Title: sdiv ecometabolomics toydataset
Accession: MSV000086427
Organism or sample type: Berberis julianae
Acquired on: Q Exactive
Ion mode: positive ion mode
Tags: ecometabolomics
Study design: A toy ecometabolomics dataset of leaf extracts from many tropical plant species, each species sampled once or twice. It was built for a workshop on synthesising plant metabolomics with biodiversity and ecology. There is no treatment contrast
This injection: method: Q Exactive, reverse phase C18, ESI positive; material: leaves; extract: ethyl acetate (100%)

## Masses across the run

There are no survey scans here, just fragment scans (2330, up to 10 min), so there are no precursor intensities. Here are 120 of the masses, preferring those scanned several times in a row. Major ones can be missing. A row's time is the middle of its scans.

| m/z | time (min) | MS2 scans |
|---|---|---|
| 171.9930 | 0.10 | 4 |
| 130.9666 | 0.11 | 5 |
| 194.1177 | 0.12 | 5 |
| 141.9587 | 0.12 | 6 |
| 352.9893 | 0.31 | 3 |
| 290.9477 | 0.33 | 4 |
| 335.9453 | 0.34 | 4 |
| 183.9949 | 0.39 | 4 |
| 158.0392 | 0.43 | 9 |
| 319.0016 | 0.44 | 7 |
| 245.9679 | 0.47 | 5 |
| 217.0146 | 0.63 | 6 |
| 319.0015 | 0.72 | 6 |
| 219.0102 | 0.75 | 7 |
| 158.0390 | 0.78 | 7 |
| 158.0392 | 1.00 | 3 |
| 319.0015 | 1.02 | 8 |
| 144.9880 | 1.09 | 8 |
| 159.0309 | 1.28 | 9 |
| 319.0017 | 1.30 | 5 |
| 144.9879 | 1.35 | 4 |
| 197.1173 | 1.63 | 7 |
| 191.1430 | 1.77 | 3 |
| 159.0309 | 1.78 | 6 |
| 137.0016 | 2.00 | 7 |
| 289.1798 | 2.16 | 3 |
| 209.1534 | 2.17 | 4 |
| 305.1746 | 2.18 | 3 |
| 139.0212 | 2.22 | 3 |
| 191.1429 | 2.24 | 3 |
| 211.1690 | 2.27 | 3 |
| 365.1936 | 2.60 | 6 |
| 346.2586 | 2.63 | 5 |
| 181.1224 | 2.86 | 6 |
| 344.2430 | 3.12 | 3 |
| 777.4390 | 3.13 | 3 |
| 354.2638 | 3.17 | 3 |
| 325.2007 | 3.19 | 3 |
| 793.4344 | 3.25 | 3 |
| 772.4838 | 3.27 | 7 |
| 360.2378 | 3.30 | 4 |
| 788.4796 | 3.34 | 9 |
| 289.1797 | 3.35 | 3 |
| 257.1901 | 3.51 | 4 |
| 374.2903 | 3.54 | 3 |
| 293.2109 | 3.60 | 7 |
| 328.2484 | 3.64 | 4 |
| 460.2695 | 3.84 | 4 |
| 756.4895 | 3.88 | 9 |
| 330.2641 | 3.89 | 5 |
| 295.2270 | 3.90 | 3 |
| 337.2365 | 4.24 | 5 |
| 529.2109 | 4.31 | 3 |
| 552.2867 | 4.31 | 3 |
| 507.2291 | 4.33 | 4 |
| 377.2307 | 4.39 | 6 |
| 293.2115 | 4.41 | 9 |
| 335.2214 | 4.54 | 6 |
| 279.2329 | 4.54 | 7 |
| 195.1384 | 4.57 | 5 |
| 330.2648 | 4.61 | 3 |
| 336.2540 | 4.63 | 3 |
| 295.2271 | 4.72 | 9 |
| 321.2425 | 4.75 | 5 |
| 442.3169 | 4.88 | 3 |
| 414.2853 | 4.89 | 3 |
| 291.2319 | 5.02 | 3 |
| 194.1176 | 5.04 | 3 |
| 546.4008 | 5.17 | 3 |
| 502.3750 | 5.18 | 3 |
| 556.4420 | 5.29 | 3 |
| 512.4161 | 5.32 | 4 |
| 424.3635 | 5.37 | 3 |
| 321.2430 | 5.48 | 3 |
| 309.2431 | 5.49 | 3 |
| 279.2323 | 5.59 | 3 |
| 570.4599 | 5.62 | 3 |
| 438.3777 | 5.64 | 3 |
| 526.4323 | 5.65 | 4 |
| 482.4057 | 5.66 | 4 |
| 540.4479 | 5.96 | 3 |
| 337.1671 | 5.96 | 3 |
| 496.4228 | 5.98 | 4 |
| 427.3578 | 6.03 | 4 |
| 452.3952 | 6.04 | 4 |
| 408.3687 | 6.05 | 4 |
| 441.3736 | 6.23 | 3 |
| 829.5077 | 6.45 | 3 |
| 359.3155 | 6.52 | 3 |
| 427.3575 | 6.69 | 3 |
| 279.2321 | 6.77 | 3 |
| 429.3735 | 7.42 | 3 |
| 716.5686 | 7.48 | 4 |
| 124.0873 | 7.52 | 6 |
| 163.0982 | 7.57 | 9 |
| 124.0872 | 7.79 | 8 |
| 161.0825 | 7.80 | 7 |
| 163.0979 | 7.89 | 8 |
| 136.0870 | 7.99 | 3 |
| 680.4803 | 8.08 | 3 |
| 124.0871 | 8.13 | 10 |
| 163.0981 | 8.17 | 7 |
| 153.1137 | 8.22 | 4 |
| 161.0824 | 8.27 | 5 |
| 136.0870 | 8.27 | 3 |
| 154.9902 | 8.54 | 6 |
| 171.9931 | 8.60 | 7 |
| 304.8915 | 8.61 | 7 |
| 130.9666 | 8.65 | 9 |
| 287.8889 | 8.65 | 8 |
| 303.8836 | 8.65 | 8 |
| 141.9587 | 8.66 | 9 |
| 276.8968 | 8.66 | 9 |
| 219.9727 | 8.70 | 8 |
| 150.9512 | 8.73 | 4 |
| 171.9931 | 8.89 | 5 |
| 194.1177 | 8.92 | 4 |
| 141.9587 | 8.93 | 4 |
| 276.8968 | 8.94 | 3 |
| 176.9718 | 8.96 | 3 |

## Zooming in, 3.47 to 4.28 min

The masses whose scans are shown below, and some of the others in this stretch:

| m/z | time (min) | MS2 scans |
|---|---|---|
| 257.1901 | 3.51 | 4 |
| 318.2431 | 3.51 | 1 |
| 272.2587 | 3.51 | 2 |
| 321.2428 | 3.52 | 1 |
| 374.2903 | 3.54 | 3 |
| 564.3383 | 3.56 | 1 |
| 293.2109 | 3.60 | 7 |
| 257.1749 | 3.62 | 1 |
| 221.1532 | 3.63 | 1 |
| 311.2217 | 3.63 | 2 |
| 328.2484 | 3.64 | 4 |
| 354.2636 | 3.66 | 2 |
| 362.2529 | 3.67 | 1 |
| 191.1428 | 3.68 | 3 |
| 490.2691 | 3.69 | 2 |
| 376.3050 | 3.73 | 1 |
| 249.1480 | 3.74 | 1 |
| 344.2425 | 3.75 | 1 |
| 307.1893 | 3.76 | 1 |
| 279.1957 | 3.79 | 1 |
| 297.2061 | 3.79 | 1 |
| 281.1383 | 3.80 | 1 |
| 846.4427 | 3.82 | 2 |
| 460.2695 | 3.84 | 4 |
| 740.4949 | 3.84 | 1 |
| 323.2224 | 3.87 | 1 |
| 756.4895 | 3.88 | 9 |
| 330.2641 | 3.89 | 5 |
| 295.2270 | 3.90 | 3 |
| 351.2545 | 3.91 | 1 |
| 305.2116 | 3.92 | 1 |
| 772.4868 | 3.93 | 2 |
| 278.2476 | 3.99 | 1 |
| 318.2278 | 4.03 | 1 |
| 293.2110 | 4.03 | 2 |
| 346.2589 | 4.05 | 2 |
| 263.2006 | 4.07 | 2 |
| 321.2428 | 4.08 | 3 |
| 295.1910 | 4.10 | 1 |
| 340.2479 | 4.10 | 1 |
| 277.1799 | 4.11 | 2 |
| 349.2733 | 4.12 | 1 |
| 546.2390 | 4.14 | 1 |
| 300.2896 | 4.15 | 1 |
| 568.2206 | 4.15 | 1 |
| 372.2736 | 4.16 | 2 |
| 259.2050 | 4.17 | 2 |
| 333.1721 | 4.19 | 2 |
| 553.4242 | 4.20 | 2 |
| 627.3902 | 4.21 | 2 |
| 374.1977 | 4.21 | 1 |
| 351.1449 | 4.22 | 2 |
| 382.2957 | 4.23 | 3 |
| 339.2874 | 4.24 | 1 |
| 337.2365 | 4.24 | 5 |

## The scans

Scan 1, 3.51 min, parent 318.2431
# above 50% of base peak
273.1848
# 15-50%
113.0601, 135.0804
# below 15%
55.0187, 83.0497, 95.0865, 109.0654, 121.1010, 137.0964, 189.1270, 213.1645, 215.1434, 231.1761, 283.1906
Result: Composition C20H32NO2+; not identified further. Confidence 0.93.
Peak formulas, by exact mass: 83.0497 = C5H7O+ | 109.0654 = C7H9O+ | 113.0601 = C6H9O2+ | 135.0804 = C9H11O+ | 137.0964 = C9H13O+ | 215.1434 = C15H19O+ | 273.1848 = C18H25O2+

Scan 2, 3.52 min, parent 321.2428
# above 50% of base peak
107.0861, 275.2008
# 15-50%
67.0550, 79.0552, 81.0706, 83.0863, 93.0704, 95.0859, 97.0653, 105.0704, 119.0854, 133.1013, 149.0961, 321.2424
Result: Composition C20H33O3+; not identified further. Confidence 1.00.
Peak formulas, by exact mass: 67.0550 = C5H7+ | 79.0552 = C6H7+ | 81.0706 = C6H9+ | 83.0863 = C6H11+ | 93.0704 = C7H9+ | 95.0859 = C7H11+ | 97.0653 = C6H9O+ | 105.0704 = C8H9+ | 107.0861 = C8H11+ | 119.0854 = C9H11+ | 133.1013 = C10H13+ | 149.0961 = C10H13O+ | 275.2008 = C18H27O2+ | 321.2424 = C20H33O3+ (precursor)

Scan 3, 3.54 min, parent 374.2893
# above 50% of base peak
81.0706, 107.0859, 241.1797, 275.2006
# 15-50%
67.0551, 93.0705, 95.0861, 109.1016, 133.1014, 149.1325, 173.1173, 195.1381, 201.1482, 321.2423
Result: Likely formula C20H36O5 ([M+NH4]+, ion C20H40NO5+). A better scan would help confirm this. Confidence 0.79.
Peak formulas, by exact mass: 67.0551 = C5H7+ | 81.0706 = C6H9+ | 93.0705 = C7H9+ | 95.0861 = C7H11+ | 107.0859 = C8H11+ | 109.1016 = C8H13+ | 133.1014 = C10H13+ | 149.1325 = C11H17+ | 173.1173 = C9H17O3+ | 195.1381 = C12H19O2+ | 201.1482 = C11H21O3+ | 241.1797 = C14H25O3+ | 275.2006 = C18H27O2+ | 321.2423 = C20H33O3+

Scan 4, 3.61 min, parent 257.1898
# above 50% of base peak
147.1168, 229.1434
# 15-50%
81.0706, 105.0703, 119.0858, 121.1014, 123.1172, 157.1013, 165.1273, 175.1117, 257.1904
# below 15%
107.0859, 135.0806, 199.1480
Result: Composition C18H25O+; not identified further. Confidence 0.99.
Peak formulas, by exact mass: 81.0706 = C6H9+ | 105.0703 = C8H9+ | 107.0859 = C8H11+ | 119.0858 = C9H11+ | 121.1014 = C9H13+ | 123.1172 = C9H15+ | 135.0806 = C9H11O+ | 147.1168 = C11H15+ | 157.1013 = C12H13+ | 165.1273 = C11H17O+ | 175.1117 = C12H15O+ | 199.1480 = C15H19+ | 257.1904 = C18H25O+ (precursor)

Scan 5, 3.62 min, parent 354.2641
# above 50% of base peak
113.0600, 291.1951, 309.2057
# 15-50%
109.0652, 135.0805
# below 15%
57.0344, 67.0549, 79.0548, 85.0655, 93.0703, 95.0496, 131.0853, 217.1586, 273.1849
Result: Composition C20H36NO4+; not identified further. Confidence 0.99.
Peak formulas, by exact mass: 57.0344 = C3H5O+ | 67.0549 = C5H7+ | 79.0548 = C6H7+ | 85.0655 = C5H9O+ | 95.0496 = C6H7O+ | 109.0652 = C7H9O+ | 113.0600 = C6H9O2+ | 131.0853 = C10H11+ | 135.0805 = C9H11O+ | 273.1849 = C18H25O2+ | 291.1951 = C18H27O3+ | 309.2057 = C18H29O4+

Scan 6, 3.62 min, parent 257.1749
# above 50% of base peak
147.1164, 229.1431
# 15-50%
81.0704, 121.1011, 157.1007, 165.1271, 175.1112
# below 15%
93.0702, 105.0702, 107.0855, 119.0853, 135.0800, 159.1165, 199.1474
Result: Likely formula C14H24O4 ([M+H]+, ion C14H25O4+). Confidence 0.94.
Peak formulas, by exact mass: 81.0704 = C6H9+ | 93.0702 = C7H9+ | 105.0702 = C8H9+ | 107.0855 = C8H11+ | 119.0853 = C9H11+ | 121.1011 = C9H13+ | 135.0800 = C9H11O+ | 147.1164 = C11H15+ | 159.1165 = C12H15+ | 165.1271 = C11H17O+ | 229.1431 = C12H21O4+

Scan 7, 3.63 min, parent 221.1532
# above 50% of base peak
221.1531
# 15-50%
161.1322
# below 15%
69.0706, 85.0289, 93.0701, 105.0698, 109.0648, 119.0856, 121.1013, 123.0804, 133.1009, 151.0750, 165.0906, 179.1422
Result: Composition C14H21O2+; not identified further. Confidence 0.99.
Peak formulas, by exact mass: 69.0706 = C5H9+ | 85.0289 = C4H5O2+ | 93.0701 = C7H9+ | 105.0698 = C8H9+ | 109.0648 = C7H9O+ | 119.0856 = C9H11+ | 121.1013 = C9H13+ | 123.0804 = C8H11O+ | 133.1009 = C10H13+ | 151.0750 = C9H11O2+ | 161.1322 = C12H17+ | 165.0906 = C10H13O2+ | 221.1531 = C14H21O2+ (precursor)

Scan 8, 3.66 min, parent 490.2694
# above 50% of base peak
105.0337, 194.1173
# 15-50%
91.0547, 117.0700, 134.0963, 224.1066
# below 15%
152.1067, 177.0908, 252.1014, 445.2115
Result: Best ion formula, uncertain: C29H36N3O4+. Confidence 0.80.
Peak formulas, by exact mass: 91.0547 = C7H7+ | 105.0337 = C7H5O+ | 117.0700 = C9H9+ | 134.0963 = C9H12N+ | 177.0908 = C11H13O2+ | 194.1173 = C11H16NO2+ | 224.1066 = C15H14NO+ | 252.1014 = C16H14NO2+ | 445.2115 = C27H29N2O4+

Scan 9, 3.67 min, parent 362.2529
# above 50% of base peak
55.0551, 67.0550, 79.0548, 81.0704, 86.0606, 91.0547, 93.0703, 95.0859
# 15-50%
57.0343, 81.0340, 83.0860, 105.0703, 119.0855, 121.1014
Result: Composition C18H36NO6+; not identified further. Confidence 0.97.
Peak formulas, by exact mass: 55.0551 = C4H7+ | 57.0343 = C3H5O+ | 67.0550 = C5H7+ | 79.0548 = C6H7+ | 81.0340 = C5H5O+ | 81.0704 = C6H9+ | 83.0860 = C6H11+ | 91.0547 = C7H7+ | 93.0703 = C7H9+ | 95.0859 = C7H11+ | 105.0703 = C8H9+ | 119.0855 = C9H11+ | 121.1014 = C9H13+

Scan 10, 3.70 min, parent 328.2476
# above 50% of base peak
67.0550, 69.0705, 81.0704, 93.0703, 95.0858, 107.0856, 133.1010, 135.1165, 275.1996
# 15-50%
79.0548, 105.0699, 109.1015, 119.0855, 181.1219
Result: Likely formula C18H30O4 ([M+NH4]+, ion C18H34NO4+). Confidence 0.89.
Peak formulas, by exact mass: 67.0550 = C5H7+ | 69.0705 = C5H9+ | 79.0548 = C6H7+ | 81.0704 = C6H9+ | 93.0703 = C7H9+ | 95.0858 = C7H11+ | 105.0699 = C8H9+ | 107.0856 = C8H11+ | 109.1015 = C8H13+ | 119.0855 = C9H11+ | 133.1010 = C10H13+ | 135.1165 = C10H15+ | 181.1219 = C11H17O2+

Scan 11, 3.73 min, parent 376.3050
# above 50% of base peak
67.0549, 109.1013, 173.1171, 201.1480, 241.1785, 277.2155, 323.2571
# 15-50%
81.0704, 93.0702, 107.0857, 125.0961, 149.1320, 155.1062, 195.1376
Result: Likely formula C20H38O5 ([M+NH4]+, ion C20H42NO5+). Confidence 0.79.
Peak formulas, by exact mass: 67.0549 = C5H7+ | 81.0704 = C6H9+ | 93.0702 = C7H9+ | 107.0857 = C8H11+ | 109.1013 = C8H13+ | 125.0961 = C8H13O+ | 173.1171 = C9H17O3+ | 195.1376 = C12H19O2+ | 277.2155 = C18H29O2+
Candidates for C20H38O5 [M+NH4]+, with the chance of each: 13,14-dihydro Prostaglandin F1-alpha, CCCCCC(O)CCC1C(O)CC(O)C1CCCCCCC(=O)O (0.45) | CCCCCC(O)CCC1C(CCCCCCC(=O)O)CC(O)C1O (0.05) | 9,13-dihydroxy-12-ethoxy-10-octadecenoic acid, CCCCCC(O)C(C=CC(O)CCCCCCCC(=O)O)OCC (0.03) | not listed (0.47)

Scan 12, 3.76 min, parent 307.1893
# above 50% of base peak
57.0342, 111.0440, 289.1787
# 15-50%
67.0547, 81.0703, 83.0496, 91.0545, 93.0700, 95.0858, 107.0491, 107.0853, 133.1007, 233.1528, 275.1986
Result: Composition C18H27O4+; not identified further. Confidence 0.99.
Peak formulas, by exact mass: 57.0342 = C3H5O+ | 67.0547 = C5H7+ | 81.0703 = C6H9+ | 83.0496 = C5H7O+ | 91.0545 = C7H7+ | 93.0700 = C7H9+ | 95.0858 = C7H11+ | 107.0491 = C7H7O+ | 107.0853 = C8H11+ | 111.0440 = C6H7O2+ | 133.1007 = C10H13+

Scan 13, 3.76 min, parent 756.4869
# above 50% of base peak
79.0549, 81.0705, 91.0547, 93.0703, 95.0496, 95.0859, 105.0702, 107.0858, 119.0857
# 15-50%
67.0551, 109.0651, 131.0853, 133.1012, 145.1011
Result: Likely formula C40H66O12 ([M+NH4]+, ion C40H70NO12+). Confidence 0.78.
Peak formulas, by exact mass: 67.0551 = C5H7+ | 79.0549 = C6H7+ | 81.0705 = C6H9+ | 91.0547 = C7H7+ | 93.0703 = C7H9+ | 95.0496 = C6H7O+ | 95.0859 = C7H11+ | 105.0702 = C8H9+ | 107.0858 = C8H11+ | 109.0651 = C7H9O+ | 119.0857 = C9H11+ | 131.0853 = C10H11+ | 133.1012 = C10H13+ | 145.1011 = C11H13+

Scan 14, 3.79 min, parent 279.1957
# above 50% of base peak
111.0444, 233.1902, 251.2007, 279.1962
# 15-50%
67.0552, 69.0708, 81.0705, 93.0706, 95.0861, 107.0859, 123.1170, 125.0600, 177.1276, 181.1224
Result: Composition C17H27O3+; not identified further. Confidence 0.96.
Peak formulas, by exact mass: 67.0552 = C5H7+ | 69.0708 = C5H9+ | 81.0705 = C6H9+ | 93.0706 = C7H9+ | 95.0861 = C7H11+ | 107.0859 = C8H11+ | 111.0444 = C6H7O2+ | 123.1170 = C9H15+ | 125.0600 = C7H9O2+ | 177.1276 = C12H17O+ | 181.1224 = C11H17O2+ | 233.1902 = C16H25O+ | 251.2007 = C16H27O2+ | 279.1962 = C17H27O3+ (precursor)

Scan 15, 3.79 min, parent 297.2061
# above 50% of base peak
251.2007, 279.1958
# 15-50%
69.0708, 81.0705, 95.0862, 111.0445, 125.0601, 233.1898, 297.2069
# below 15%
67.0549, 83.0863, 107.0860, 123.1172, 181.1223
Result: Level 3: related to the [M+H-H2O]+ ion of 2-(6-hydroxy-6-methyloctyl)-2H-furan-5-one, CCC(C)(O)CCCCCC1C=CC(=O)O1, with +C4H8O2 (+88.0524 Da). That gives C17H29O4+. Treat the relationship as a lead only.
Peak formulas, by exact mass: 67.0549 = C5H7+ | 69.0708 = C5H9+ | 81.0705 = C6H9+ | 83.0863 = C6H11+ | 95.0862 = C7H11+ | 107.0860 = C8H11+ | 123.1172 = C9H15+ | 125.0601 = C7H9O2+ | 181.1223 = C11H17O2+ | 251.2007 = C16H27O2+ | 279.1958 = C17H27O3+ | 297.2069 = C17H29O4+ (precursor)

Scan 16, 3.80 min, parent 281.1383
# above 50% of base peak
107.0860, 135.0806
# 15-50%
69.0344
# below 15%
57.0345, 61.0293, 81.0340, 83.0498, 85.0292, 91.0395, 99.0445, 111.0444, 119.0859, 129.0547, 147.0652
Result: Composition C15H21O5+; not identified further. Confidence 1.00.
Peak formulas, by exact mass: 57.0345 = C3H5O+ | 61.0293 = C2H5O2+ | 69.0344 = C4H5O+ | 81.0340 = C5H5O+ | 83.0498 = C5H7O+ | 85.0292 = C4H5O2+ | 91.0395 = C3H7O3+ | 99.0445 = C5H7O2+ | 107.0860 = C8H11+ | 111.0444 = C6H7O2+ | 119.0859 = C9H11+ | 129.0547 = C6H9O3+ | 135.0806 = C9H11O+ | 147.0652 = C6H11O4+
Candidates for C15H22O6 [M+H-H2O]+, with the chance of each: Cc1ccc(C2OC(CO)C(O)C(C(O)CO)O2)cc1C (0.27) | Cc1ccc(C2OCC(O)C(C(O)C(O)CO)O2)cc1C (0.09) | Cc1ccc(C2OCC(O)C(C(O)C(O)CO)O2)c(C)c1 (0.07) | not listed (0.57)

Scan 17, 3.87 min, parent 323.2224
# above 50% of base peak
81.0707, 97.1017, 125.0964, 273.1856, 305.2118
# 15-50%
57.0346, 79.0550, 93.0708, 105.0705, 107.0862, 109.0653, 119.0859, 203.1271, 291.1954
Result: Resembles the [M+H-H2O]+ spectrum of FA 18:3;O2 (m/z 293.2111); the precursor differs by +CH2O. That gives C19H31O4+. Treat the relationship as a lead only.
Peak formulas, by exact mass: 57.0346 = C3H5O+ | 79.0550 = C6H7+ | 81.0707 = C6H9+ | 93.0708 = C7H9+ | 97.1017 = C7H13+ | 105.0705 = C8H9+ | 107.0862 = C8H11+ | 109.0653 = C7H9O+ | 119.0859 = C9H11+ | 125.0964 = C8H13O+ | 305.2118 = C19H29O3+

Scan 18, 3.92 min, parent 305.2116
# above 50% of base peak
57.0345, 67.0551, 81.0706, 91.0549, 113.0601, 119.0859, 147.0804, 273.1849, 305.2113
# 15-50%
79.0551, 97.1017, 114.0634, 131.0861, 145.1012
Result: Composition C19H29O3+; not identified further. Confidence 1.00.
Peak formulas, by exact mass: 57.0345 = C3H5O+ | 67.0551 = C5H7+ | 79.0551 = C6H7+ | 81.0706 = C6H9+ | 91.0549 = C7H7+ | 97.1017 = C7H13+ | 113.0601 = C6H9O2+ | 119.0859 = C9H11+ | 131.0861 = C10H11+ | 145.1012 = C11H13+ | 147.0804 = C10H11O+ | 273.1849 = C18H25O2+ | 305.2113 = C19H29O3+ (precursor)

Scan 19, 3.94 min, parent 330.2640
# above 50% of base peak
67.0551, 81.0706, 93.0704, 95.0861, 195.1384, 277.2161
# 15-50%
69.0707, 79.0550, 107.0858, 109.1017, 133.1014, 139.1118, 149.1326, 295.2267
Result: Likely formula C18H32O4 ([M+NH4]+, ion C18H36NO4+). Confidence 0.92.
Peak formulas, by exact mass: 67.0551 = C5H7+ | 69.0707 = C5H9+ | 79.0550 = C6H7+ | 81.0706 = C6H9+ | 93.0704 = C7H9+ | 95.0861 = C7H11+ | 107.0858 = C8H11+ | 109.1017 = C8H13+ | 133.1014 = C10H13+ | 139.1118 = C9H15O+ | 149.1326 = C11H17+ | 277.2161 = C18H29O2+ | 295.2267 = C18H31O3+

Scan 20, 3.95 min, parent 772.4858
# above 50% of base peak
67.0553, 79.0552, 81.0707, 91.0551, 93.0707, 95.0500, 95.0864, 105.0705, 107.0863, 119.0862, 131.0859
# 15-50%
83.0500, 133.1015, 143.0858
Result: Likely formula C40H66O13 ([M+NH4]+, ion C40H70NO13+). Confidence 0.84.
Peak formulas, by exact mass: 67.0553 = C5H7+ | 79.0552 = C6H7+ | 81.0707 = C6H9+ | 83.0500 = C5H7O+ | 91.0551 = C7H7+ | 93.0707 = C7H9+ | 95.0500 = C6H7O+ | 95.0864 = C7H11+ | 105.0705 = C8H9+ | 107.0863 = C8H11+ | 119.0862 = C9H11+ | 131.0859 = C10H11+ | 133.1015 = C10H13+ | 143.0858 = C11H11+
Candidates for C40H66O13 [M+NH4]+, with the chance of each: Laidlomycin propionate, CCC(=O)OCC1(O)OC(C2CC(C)C(C3(C)CCC(C4(C)CCC5(CC(O)C(C)C(C(C)C(OC(=O)CC)C(C)C(=O)O)O5)O4)O3)O2)C(C)CC1C (0.47) | COC1CC(CC2CCC(C)C(C(C)C(=O)O)O2)OC2(OC(C)(C3CCC(C)(C4OC(C5OC(C)(O)C(C)C(O)C5C)CC4C(=O)O)O3)CC2C)C1C (0.05) | Grisorixin G1, COC1CC(CC2CCC(C)C(C(C)C(=O)O)O2)OC2(OC(C)(C3CCC(C)(C4OC(C5OC(C)(O)C(C)CC5C(=O)O)CC4CO)O3)CC2C)C1C (0.05) | COC1CC(CC2CCC(C)C(C(C)C(=O)O)O2)OC2(OC(C)(C3CCC(C)(C4OC(C5OC(C)(O)C(C)(O)CC5C(=O)O)CC4C)O3)CC2C)C1C (0.04) | CCC(=O)OC1CC2(CCC(C)(C3CCC(C)(C4OC(C5OC(O)(CO)C(C)CC5C)CC4C)O3)O2)OC(C(C)C(OC(=O)CC)C(C)C(=O)O)C1C (0.03) | not listed (0.36)

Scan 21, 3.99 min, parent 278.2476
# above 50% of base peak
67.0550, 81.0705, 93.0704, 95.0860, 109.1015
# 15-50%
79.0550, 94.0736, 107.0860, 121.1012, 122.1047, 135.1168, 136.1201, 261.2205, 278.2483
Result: Composition C18H32NO+; not identified further. Confidence 0.98.
Peak formulas, by exact mass: 67.0550 = C5H7+ | 79.0550 = C6H7+ | 81.0705 = C6H9+ | 93.0704 = C7H9+ | 95.0860 = C7H11+ | 107.0860 = C8H11+ | 109.1015 = C8H13+ | 121.1012 = C9H13+ | 135.1168 = C10H15+ | 278.2483 = C18H32NO+ (precursor)

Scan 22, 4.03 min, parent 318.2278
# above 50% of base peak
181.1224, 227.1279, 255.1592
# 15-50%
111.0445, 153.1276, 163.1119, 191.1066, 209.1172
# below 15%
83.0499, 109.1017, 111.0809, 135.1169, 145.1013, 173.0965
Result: Likely formula C16H28O5 ([M+NH4]+, ion C16H32NO5+). Confidence 0.96.
Peak formulas, by exact mass: 83.0499 = C5H7O+ | 109.1017 = C8H13+ | 111.0445 = C6H7O2+ | 111.0809 = C7H11O+ | 135.1169 = C10H15+ | 145.1013 = C11H13+ | 153.1276 = C10H17O+ | 163.1119 = C11H15O+ | 173.0965 = C12H13O+ | 255.1592 = C14H23O4+
Candidates for C16H28O5 [M+NH4]+, with the chance of each: diethyl 4-oxododecanedioate, CCOC(=O)CCCCCCCC(=O)CCC(=O)OCC (0.16) | diethyl 2-propanoylnonanedioate, CCOC(=O)CCCCCCC(C(=O)CC)C(=O)OCC (0.04) | diethyl 2-acetyldecanedioate, CCOC(=O)CCCCCCCC(C(C)=O)C(=O)OCC (0.04) | not listed (0.76)

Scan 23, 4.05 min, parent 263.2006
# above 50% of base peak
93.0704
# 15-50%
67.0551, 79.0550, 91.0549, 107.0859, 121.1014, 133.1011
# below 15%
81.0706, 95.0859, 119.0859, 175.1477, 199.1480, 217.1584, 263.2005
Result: Composition C17H27O2+; not identified further. Confidence 1.00.
Peak formulas, by exact mass: 67.0551 = C5H7+ | 79.0550 = C6H7+ | 81.0706 = C6H9+ | 91.0549 = C7H7+ | 93.0704 = C7H9+ | 95.0859 = C7H11+ | 107.0859 = C8H11+ | 119.0859 = C9H11+ | 121.1014 = C9H13+ | 133.1011 = C10H13+ | 175.1477 = C13H19+ | 199.1480 = C15H19+ | 217.1584 = C15H21O+ | 263.2005 = C17H27O2+ (precursor)

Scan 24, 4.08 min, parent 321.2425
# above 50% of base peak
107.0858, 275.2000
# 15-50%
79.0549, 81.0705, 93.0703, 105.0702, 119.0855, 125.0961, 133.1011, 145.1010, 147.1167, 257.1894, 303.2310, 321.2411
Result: Composition C20H33O3+; not identified further. Confidence 1.00.
Peak formulas, by exact mass: 79.0549 = C6H7+ | 81.0705 = C6H9+ | 93.0703 = C7H9+ | 105.0702 = C8H9+ | 107.0858 = C8H11+ | 119.0855 = C9H11+ | 125.0961 = C8H13O+ | 133.1011 = C10H13+ | 145.1010 = C11H13+ | 147.1167 = C11H15+ | 257.1894 = C18H25O+ | 275.2000 = C18H27O2+ | 321.2411 = C20H33O3+ (precursor)

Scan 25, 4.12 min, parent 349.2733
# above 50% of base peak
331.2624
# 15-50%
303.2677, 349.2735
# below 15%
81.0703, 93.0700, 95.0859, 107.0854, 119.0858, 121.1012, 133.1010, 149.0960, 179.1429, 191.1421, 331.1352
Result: Level 3: related to the [M+H-H2O]+ ion of Prostaglandin A1, CCCCCC(O)C=CC1C=CC(=O)C1CCCCCCC(=O)O, with +C2H6 (+30.0470 Da). Ion formula C22H37O3+. The scaffold is a hypothesis.
Peak formulas, by exact mass: 81.0703 = C6H9+ | 93.0700 = C7H9+ | 95.0859 = C7H11+ | 107.0854 = C8H11+ | 119.0858 = C9H11+ | 121.1012 = C9H13+ | 133.1010 = C10H13+ | 303.2677 = C21H35O+ | 331.2624 = C22H35O2+ | 349.2735 = C22H37O3+ (precursor)

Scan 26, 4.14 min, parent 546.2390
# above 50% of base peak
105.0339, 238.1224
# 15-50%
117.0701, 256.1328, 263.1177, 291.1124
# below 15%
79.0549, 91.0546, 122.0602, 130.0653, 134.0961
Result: Composition C34H32N3O4+; not identified further. Confidence 0.98.
Peak formulas, by exact mass: 105.0339 = C7H5O+ | 117.0701 = C9H9+ | 122.0602 = C7H8NO+ | 130.0653 = C9H8N+ | 238.1224 = C16H16NO+ | 256.1328 = C16H18NO2+ | 263.1177 = C17H15N2O+ | 291.1124 = C18H15N2O2+

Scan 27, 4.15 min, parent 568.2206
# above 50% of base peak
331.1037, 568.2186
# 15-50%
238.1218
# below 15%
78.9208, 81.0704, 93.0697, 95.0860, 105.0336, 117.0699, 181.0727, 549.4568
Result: Composition C34H31N3NaO4+; not identified further. This ion alone may not settle the call.

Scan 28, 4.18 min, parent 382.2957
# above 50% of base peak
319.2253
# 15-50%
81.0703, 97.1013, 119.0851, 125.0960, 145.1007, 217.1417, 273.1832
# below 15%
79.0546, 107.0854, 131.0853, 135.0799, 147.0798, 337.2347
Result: Likely formula C22H36O4 ([M+NH4]+, ion C22H40NO4+).

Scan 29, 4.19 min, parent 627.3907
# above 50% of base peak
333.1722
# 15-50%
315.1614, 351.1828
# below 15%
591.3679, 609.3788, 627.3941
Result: Tentative formulas, best first: C37H55O8+ 0.72. If right, neutral C37H54O8, [M+H]+. Assuming C37H55O8+: assigned product ions: 609.3788 C37H53O7+, 591.3679 C37H51O6+, 351.1828 C19H27O6+, 333.1722 C19H25O5+, 315.1614 C19H23O4+.

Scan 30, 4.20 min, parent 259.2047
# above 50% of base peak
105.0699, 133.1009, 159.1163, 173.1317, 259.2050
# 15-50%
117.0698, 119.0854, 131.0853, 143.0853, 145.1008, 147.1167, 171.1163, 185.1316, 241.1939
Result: Composition C18H27O+; not identified further. Confidence 1.00.
Peak formulas, by exact mass: 105.0699 = C8H9+ | 117.0698 = C9H9+ | 119.0854 = C9H11+ | 131.0853 = C10H11+ | 133.1009 = C10H13+ | 143.0853 = C11H11+ | 145.1008 = C11H13+ | 147.1167 = C11H15+ | 259.2050 = C18H27O+ (precursor)

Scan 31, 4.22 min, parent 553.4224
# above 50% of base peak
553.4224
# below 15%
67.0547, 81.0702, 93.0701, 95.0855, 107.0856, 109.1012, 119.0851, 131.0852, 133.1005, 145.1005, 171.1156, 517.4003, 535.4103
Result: Mass differences fit 2 H2O to 517.4003. Low-mass fragments fit 131.0852 C10H11+, 119.0851 C9H11+, 109.1012 C8H13+, 107.0856 C8H11+, 95.0855 C7H11+, 93.0701 C7H9+, 81.0702 C6H9+, 67.0547 C5H7+.

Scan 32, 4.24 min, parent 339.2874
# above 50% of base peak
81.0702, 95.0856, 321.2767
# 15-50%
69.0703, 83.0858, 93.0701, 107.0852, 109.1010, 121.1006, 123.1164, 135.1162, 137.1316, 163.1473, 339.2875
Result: Composition C21H39O3+; not identified further. Confidence 1.00.
Peak formulas, by exact mass: 69.0703 = C5H9+ | 81.0702 = C6H9+ | 83.0858 = C6H11+ | 93.0701 = C7H9+ | 95.0856 = C7H11+ | 107.0852 = C8H11+ | 109.1010 = C8H13+ | 123.1164 = C9H15+ | 339.2875 = C21H39O3+ (precursor)

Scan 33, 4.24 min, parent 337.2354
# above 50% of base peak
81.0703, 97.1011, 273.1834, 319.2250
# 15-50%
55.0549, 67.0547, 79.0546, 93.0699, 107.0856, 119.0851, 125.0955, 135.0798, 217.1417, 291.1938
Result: Composition C20H33O4+; not identified further. Confidence 1.00.
Peak formulas, by exact mass: 55.0549 = C4H7+ | 67.0547 = C5H7+ | 79.0546 = C6H7+ | 81.0703 = C6H9+ | 93.0699 = C7H9+ | 97.1011 = C7H13+ | 107.0856 = C8H11+ | 119.0851 = C9H11+ | 125.0955 = C8H13O+

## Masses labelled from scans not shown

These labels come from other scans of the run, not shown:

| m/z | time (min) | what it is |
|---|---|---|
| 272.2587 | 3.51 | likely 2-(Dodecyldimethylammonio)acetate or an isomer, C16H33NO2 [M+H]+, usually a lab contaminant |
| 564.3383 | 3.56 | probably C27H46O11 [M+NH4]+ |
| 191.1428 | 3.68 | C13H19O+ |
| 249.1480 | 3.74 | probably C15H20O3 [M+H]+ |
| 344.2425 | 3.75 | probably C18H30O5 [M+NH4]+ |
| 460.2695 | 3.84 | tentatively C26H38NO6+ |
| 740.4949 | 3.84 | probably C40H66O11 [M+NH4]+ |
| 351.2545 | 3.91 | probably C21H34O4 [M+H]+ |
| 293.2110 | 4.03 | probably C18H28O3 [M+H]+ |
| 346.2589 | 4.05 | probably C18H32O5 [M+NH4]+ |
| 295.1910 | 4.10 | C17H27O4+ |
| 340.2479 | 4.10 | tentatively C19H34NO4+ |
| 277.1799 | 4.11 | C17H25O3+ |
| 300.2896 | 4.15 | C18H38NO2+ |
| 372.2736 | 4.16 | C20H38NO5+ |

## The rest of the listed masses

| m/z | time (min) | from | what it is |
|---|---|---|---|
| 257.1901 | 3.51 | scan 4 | C18H25O+ |
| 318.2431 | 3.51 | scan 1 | C20H32NO2+ |
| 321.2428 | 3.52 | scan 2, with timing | probably [M+H-2H2O]+ of the molecule that gives 374.2903 (C20H36O5) |
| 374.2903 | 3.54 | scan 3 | probably C20H36O5 [M+NH4]+ |
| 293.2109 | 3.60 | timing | probably [M+H-H2O]+ of the molecule that gives 328.2484 (C18H30O4) |
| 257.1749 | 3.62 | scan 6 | probably C14H24O4 [M+H]+ |
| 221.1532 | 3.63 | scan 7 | C14H21O2+ |
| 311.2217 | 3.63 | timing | probably [M+H]+ of the molecule that gives 328.2484 (C18H30O4) |
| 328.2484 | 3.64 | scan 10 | probably C18H30O4 [M+NH4]+ |
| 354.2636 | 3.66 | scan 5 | C20H36NO4+ |
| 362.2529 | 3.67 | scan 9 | C18H36NO6+ |
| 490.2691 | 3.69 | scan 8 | tentatively C29H36N3O4+ |
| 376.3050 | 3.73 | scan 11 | probably C20H38O5 [M+NH4]+ |
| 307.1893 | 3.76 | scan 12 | C18H27O4+ |
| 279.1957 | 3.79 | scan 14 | C17H27O3+ |
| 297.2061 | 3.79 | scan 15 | C17H29O4+ |
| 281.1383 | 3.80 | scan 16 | C15H21O5+ |
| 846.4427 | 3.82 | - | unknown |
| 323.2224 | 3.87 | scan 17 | C19H31O4+ |
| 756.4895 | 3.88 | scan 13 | probably C40H66O12 [M+NH4]+ |
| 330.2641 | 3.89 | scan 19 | probably C18H32O4 [M+NH4]+ |
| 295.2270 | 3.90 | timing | probably [M+H-H2O]+ of the molecule that gives 330.2641 (C18H32O4) |
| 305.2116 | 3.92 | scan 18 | C19H29O3+ |
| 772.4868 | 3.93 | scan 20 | probably C40H66O13 [M+NH4]+ |
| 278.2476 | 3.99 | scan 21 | C18H32NO+ |
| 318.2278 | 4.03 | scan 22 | probably C16H28O5 [M+NH4]+ |
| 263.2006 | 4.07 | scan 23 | C17H27O2+ |
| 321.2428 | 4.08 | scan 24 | C20H33O3+ |
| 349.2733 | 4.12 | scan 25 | C22H37O3+ |
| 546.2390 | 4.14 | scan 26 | C34H32N3O4+ |
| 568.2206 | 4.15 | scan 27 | probably C34H31N3NaO4+ |
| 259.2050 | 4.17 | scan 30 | C18H27O+ |
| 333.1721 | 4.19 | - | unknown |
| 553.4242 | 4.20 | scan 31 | unknown |
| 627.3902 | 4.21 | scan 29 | unknown |
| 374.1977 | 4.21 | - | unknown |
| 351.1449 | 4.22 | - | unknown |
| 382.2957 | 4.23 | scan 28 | probably C22H36O4 [M+NH4]+ |
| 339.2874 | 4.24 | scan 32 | C21H39O3+ |
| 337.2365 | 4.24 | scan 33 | C20H33O4+ |

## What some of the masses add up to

- At 3.54 min, 2 masses probably come from one molecule, C20H36O5: 374.2903 [M+NH4]+ and 321.2428 [M+H-2H2O]+.
- At 3.64 min, 3 masses probably come from one molecule, C18H30O4: 328.2484 [M+NH4]+, 311.2217 [M+H]+ and 293.2109 [M+H-H2O]+.
- At 3.89 min, 2 masses probably come from one molecule, C18H32O4: 330.2641 [M+NH4]+ and 295.2270 [M+H-H2O]+.